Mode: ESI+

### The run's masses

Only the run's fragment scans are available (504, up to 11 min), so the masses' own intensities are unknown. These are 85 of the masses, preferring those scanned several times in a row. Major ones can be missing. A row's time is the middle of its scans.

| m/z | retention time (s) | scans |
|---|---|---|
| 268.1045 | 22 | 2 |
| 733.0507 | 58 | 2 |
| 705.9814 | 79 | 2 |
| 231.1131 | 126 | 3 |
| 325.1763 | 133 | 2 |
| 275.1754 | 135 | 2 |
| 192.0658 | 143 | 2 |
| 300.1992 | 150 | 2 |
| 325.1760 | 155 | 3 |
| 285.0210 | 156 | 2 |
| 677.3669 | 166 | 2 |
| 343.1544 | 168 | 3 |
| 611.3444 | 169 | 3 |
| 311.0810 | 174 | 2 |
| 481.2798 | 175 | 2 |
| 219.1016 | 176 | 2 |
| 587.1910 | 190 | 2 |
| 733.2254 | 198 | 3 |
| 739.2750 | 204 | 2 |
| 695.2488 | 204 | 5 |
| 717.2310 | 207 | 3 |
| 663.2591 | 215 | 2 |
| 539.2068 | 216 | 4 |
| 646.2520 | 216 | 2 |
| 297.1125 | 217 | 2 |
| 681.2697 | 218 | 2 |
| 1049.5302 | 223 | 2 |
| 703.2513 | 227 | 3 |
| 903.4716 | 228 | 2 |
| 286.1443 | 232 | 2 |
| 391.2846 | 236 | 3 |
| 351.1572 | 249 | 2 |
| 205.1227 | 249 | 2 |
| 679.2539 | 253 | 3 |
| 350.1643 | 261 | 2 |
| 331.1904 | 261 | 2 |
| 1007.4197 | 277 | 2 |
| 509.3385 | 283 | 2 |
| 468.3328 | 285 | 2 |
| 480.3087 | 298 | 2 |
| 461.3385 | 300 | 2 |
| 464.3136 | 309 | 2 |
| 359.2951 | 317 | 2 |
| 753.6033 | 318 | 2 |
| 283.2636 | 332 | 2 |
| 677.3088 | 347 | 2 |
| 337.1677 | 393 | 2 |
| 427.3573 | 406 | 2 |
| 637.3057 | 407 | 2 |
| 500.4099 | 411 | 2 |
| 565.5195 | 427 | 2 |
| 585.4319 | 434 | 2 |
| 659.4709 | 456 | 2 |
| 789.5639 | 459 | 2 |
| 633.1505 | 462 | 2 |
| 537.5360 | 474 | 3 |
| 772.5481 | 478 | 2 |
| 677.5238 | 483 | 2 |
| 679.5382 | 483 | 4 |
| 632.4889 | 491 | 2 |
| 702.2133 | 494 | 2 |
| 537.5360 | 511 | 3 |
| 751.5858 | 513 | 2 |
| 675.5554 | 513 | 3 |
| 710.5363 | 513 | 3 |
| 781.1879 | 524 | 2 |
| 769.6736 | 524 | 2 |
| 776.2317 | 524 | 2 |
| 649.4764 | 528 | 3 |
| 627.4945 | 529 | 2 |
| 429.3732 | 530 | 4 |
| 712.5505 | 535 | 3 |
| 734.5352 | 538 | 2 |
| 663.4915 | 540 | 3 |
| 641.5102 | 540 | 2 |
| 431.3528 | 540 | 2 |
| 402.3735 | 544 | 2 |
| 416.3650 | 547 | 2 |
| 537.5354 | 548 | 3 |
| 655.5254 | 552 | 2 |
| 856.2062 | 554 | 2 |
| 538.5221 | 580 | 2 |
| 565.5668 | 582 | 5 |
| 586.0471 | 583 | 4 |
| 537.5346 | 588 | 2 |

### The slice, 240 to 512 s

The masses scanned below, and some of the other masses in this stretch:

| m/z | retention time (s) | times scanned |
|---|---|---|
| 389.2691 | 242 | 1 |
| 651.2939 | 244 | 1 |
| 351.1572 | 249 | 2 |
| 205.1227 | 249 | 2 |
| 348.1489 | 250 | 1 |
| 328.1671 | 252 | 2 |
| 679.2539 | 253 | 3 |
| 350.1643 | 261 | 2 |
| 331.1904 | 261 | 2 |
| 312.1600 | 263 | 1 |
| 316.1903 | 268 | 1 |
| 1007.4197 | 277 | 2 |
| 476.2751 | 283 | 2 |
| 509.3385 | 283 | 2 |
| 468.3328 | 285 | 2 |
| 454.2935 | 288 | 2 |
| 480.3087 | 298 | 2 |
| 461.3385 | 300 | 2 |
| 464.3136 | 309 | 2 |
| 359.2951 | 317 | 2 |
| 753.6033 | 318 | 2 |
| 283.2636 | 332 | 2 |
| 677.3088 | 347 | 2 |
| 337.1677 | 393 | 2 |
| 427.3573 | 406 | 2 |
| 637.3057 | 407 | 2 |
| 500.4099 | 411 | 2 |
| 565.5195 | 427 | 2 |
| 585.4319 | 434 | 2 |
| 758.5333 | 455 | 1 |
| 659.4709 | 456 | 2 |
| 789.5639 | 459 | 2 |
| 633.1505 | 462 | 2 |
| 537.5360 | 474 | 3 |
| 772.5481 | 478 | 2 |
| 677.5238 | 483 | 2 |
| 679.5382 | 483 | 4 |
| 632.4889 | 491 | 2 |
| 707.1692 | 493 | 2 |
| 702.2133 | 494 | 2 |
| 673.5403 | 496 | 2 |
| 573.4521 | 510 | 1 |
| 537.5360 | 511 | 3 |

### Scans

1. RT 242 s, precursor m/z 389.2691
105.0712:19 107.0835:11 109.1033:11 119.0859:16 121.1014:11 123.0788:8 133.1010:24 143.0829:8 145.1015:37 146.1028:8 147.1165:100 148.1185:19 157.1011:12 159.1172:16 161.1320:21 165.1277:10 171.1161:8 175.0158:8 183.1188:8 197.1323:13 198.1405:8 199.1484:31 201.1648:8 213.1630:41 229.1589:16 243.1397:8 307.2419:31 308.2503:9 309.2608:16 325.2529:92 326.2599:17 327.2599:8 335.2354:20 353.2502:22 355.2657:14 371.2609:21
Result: Tentatively 3,12-Diketocholanic acid, CC(CCC(=O)O)C1CCC2C3CCC4CC(=O)CCC4(C)C3CC(=O)C12C (C24H36O4, [M+H]+). Class: Steroids and steroid derivatives.
Ranked candidates for C24H36O4 [M+H]+: 3,12-Diketocholanic acid, CC(CCC(=O)O)C1CCC2C3CCC4CC(=O)CCC4(C)C3CC(=O)C12C 0.67; 7,12-Dioxo-5beta-cholan-24-oic acid, CC(CCC(=O)O)C1CCC2C3C(=O)CC4CCCCC4(C)C3CC(=O)C12C 0.03; none of these 0.30
Peak assignments: 119.0859 C9H11+; 121.1014 C9H13+; 133.1010 C10H13+; 145.1015 C11H13+; 147.1165 C11H15+; 157.1011 C12H13+; 159.1172 C12H15+; 161.1320 C12H17+; 165.1277 C11H17O+; 171.1161 C13H15+; 197.1323 C15H17+; 199.1484 C15H19+; 201.1648 C15H21+; 213.1630 C16H21+; 229.1589 C16H21O+; 307.2419 C23H31+; 325.2529 C23H33O+; 326.2599 C23H34O+•

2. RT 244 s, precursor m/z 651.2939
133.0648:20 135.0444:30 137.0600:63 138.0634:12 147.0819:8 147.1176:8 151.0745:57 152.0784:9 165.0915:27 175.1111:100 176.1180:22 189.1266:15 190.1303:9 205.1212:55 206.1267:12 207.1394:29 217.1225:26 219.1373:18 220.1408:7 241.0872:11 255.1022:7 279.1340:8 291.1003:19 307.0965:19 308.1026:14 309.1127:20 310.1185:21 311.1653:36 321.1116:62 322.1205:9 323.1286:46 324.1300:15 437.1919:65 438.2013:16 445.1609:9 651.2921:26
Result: By mass alone: 165.0915 C10H13O2+, 147.1176 C11H15+, 137.0600 C8H9O2+. No confident formula. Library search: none.

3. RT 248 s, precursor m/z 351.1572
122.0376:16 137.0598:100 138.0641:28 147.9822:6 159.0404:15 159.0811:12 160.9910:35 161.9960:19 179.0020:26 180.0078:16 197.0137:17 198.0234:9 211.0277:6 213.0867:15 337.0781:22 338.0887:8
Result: Ion C20H24NaO4+, likely [M+Na]+ of C20H24O4; structure open.

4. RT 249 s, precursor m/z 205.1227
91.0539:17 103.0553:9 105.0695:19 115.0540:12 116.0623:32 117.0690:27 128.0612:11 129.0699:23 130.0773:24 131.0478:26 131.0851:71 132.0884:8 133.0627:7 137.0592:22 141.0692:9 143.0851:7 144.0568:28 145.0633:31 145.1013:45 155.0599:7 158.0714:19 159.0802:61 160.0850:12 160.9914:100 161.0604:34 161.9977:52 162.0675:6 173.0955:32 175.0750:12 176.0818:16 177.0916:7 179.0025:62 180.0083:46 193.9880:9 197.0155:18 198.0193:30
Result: Ion formula probably C13H17O2+.
Peak assignments: 91.0539 C7H7+; 105.0695 C8H9+; 115.0540 C9H7+; 116.0623 C9H8+•; 117.0690 C9H9+; 128.0612 C10H8+•; 129.0699 C10H9+; 130.0773 C10H10+•; 131.0851 C10H11+; 137.0592 C8H9O2+; 141.0692 C11H9+; 143.0851 C11H11+; 144.0568 C10H8O+•; 145.1013 C11H13+; 159.0802 C11H11O+; 161.0604 C10H9O2+; 173.0955 C12H13O+; 175.0750 C11H11O2+; 177.0916 C11H13O2+

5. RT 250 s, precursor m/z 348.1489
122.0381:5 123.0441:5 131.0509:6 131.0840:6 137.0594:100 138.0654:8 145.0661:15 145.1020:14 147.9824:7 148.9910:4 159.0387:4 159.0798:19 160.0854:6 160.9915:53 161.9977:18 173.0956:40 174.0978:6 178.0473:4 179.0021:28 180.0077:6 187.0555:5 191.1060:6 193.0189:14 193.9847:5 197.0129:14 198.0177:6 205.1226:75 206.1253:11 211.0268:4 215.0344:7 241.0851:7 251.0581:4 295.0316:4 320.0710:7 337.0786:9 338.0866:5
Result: Reads as calcium adduct ion (CaC17H26NO4+).

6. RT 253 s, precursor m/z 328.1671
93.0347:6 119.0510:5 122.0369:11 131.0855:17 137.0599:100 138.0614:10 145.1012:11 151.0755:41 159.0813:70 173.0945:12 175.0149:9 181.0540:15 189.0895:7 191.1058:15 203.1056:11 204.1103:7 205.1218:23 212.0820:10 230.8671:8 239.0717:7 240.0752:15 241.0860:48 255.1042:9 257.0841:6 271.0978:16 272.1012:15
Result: By mass alone: 145.1012 C11H13+, 131.0855 C10H11+. No confident formula. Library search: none.

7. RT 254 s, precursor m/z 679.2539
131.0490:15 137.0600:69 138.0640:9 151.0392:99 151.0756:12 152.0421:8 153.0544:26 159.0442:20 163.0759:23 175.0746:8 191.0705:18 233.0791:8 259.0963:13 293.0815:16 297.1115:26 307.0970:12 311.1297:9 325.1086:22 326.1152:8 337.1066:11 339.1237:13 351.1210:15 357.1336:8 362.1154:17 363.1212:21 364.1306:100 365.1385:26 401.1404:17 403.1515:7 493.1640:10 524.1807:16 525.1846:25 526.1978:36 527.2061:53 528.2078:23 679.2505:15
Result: Candidate ion formulas, none certain: C26H44N2NaO17+ 0.09. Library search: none.

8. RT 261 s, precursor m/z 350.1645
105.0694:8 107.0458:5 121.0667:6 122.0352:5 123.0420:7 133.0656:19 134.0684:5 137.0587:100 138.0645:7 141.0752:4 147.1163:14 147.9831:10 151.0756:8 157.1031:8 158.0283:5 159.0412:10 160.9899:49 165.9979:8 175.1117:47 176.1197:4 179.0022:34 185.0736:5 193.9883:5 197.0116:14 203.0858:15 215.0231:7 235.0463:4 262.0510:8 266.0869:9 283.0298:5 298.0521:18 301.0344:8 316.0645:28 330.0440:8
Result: By mass alone: 122.0352 C5H4N3O+, 105.0694 C8H9+. No confident formula. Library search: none.

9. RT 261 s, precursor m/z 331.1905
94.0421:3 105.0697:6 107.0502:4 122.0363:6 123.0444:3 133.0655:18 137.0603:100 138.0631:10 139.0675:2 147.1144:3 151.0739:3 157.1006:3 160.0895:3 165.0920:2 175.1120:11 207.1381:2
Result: [M+H]+ of C20H26O4, probably dihydroguaiaretic acid, COc1cc(CC(C)C(C)Cc2ccc(O)c(OC)c2)ccc1O. Class: Dibenzylbutane lignans.
Ranked candidates for C20H26O4 [M+H]+: dihydroguaiaretic acid, COc1cc(CC(C)C(C)Cc2ccc(O)c(OC)c2)ccc1O 0.73; none of these 0.27
Peak assignments: 105.0697 C8H9+; 133.0655 C9H9O+; 137.0603 C8H9O2+ (piece *Cc1ccc(O)c(OC)c1); 175.1120 C12H15O+

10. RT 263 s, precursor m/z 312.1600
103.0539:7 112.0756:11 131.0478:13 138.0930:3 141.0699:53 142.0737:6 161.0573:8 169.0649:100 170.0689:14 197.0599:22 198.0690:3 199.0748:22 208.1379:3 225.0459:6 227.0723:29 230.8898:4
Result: [M+H]+ of C19H21NO3, probably Piperettine, O=C(C=CC=CC=Cc1ccc2c(c1)OCO2)N1CCCCC1. Class: Benzodioxoles.
Ranked candidates for C19H21NO3 [M+H]+: Piperettine, O=C(C=CC=CC=Cc1ccc2c(c1)OCO2)N1CCCCC1 0.70; none of these 0.30
Peak assignments: 103.0539 C8H7+; 112.0756 C6H10NO+ (piece *C(=O)N1CCCCC1); 141.0699 C11H9+; 169.0649 C12H9O+; 197.0599 C13H9O2+; 199.0748 C13H11O2+ (piece *C=CC=CC=Cc1ccc2c(c1)OCO2)

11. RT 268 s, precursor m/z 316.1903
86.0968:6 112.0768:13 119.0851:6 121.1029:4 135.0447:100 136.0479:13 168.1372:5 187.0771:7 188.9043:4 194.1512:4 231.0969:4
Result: Candidate ion formulas, none certain: C19H26NO3+ 0.69. If right, neutral C19H25NO3, [M+H]+. Assuming C19H26NO3+: peaks explained: 135.0447 C8H7O2+, 119.0851 C9H11+, 86.0968 C5H12N+. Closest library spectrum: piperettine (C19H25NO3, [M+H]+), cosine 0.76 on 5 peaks; too weak to name it.

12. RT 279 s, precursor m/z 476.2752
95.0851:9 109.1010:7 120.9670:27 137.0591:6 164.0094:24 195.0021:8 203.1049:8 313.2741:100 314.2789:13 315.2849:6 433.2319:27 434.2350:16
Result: Ion C21H44NNaO7P+, likely [M+Na]+ of C21H44NO7P; structure open. Class: Glycerophospholipids.
Peak assignments: 95.0851 C7H11+; 109.1010 C8H13+; 137.0591 C8H9O2+; 164.0094 C2H8NNaO4P+; 195.0021 C3H9NaO6P+; 313.2741 C19H37O3+; 433.2319 C19H39NaO7P+

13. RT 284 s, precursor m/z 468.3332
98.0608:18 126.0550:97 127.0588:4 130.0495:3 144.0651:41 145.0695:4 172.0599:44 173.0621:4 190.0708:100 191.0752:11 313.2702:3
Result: By mass alone: 144.0651 C6H10NO3+, 126.0550 C6H8NO2+, 98.0608 C5H8NO+. No confident formula. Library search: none.

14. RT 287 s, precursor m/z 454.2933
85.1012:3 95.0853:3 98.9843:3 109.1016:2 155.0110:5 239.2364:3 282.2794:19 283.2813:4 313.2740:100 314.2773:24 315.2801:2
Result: Elutes with scan 12, and the two masses fit one molecule, C21H44NO7P, as [M+Na]+ there and [M+H]+ here. Level 3: LPE 16:0 | C21H44NO7P | [M+H]+. The spectrum gives chain length, not branching or attachment site.
Peak assignments: 155.0110 C3H8O5P+; 282.2794 C18H36NO+; 313.2740 C19H37O3+

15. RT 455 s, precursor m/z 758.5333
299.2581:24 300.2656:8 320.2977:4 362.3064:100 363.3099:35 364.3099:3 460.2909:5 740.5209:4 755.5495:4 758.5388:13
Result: Candidate ion formulas, none certain: C41H77NO9P+ 0.87; C43H72N3O8+ 0.12. If right, neutral C41H76NO9P, [M+H]+. Assuming C41H77NO9P+: assigned product ions: 362.3064 C23H40NO2+, 299.2581 C18H35O3+. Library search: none.

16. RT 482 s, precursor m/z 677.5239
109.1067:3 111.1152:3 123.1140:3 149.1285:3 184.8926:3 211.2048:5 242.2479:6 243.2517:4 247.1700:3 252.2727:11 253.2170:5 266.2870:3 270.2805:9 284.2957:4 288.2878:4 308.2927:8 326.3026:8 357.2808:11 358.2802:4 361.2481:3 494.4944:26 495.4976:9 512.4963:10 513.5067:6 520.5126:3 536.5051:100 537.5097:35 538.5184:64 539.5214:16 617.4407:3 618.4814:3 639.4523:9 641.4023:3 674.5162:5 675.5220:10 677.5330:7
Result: Tentatively the lipid PE-Cer 34:1;O3 (C36H73N2O7P, [M+H]+).
Peak assignments: 242.2479 C15H32NO+; 253.2170 C16H29O2+; 494.4944 C32H64NO2+; 536.5051 C34H66NO3+; 538.5184 C34H68NO3+

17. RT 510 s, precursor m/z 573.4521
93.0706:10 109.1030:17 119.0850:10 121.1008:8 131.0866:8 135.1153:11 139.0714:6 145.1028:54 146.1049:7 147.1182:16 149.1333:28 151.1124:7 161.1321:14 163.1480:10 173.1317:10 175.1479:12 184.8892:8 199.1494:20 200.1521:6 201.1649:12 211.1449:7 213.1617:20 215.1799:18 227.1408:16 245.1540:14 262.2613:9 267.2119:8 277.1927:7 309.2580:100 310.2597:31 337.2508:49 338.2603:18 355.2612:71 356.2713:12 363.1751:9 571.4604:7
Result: The ion is C36H61O5+.

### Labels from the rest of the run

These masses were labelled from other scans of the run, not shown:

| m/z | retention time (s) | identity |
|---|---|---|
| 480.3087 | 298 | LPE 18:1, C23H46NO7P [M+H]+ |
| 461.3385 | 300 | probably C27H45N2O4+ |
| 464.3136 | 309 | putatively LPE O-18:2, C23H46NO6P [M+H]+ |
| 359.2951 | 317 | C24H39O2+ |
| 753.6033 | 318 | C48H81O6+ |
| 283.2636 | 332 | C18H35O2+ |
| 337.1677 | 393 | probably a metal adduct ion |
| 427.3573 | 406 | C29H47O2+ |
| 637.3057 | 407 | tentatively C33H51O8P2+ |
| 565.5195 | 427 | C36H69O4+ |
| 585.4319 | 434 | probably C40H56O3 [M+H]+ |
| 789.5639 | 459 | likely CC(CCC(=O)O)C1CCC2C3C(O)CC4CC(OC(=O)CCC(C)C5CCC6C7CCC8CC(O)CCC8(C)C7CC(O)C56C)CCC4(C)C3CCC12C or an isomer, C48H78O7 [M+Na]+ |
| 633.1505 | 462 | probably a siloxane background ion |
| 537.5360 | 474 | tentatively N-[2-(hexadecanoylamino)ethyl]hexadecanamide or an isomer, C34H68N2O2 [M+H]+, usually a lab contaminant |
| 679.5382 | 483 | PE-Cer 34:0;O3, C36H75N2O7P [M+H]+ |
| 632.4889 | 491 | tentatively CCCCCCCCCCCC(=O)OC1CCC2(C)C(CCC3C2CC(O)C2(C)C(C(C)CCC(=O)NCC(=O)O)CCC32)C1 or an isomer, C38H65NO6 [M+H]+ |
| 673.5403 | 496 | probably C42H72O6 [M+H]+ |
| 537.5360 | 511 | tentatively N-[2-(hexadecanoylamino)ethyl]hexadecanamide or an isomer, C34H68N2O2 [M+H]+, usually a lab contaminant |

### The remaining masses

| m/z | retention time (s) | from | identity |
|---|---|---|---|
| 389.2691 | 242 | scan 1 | tentatively 3,12-Diketocholanic acid, C24H36O4 [M+H]+ |
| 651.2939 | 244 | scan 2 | unlabelled |
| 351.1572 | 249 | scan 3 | probably C20H24O4 [M+Na]+ |
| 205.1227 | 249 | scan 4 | tentatively C13H17O2+ |
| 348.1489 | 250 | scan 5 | probably a calcium adduct ion |
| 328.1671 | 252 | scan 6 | unlabelled |
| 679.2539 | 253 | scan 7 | unlabelled |
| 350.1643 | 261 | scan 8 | unlabelled |
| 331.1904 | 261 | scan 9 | likely dihydroguaiaretic acid, C20H26O4 [M+H]+ |
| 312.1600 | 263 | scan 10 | likely Piperettine, C19H21NO3 [M+H]+ |
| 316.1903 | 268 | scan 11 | unlabelled |
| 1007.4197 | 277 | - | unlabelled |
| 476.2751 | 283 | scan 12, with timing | probably [M+Na]+ of the molecule that gives 454.2935 (LPE 16:0) |
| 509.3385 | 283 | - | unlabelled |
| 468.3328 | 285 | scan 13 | unlabelled |
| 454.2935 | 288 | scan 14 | LPE 16:0, C21H44NO7P [M+H]+ |
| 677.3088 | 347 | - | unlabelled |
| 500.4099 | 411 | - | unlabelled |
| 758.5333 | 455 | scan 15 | unlabelled |
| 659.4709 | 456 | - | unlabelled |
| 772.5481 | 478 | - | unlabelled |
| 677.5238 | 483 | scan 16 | tentatively PE-Cer 34:1;O3, C36H73N2O7P [M+H]+ |
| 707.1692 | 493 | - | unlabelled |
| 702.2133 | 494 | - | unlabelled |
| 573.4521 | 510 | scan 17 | probably C36H61O5+ |

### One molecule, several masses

- At 288 s, 2 masses probably come from one molecule, LPE 16:0 (C21H44NO7P): 454.2935 [M+H]+ and 476.2751 [M+Na]+.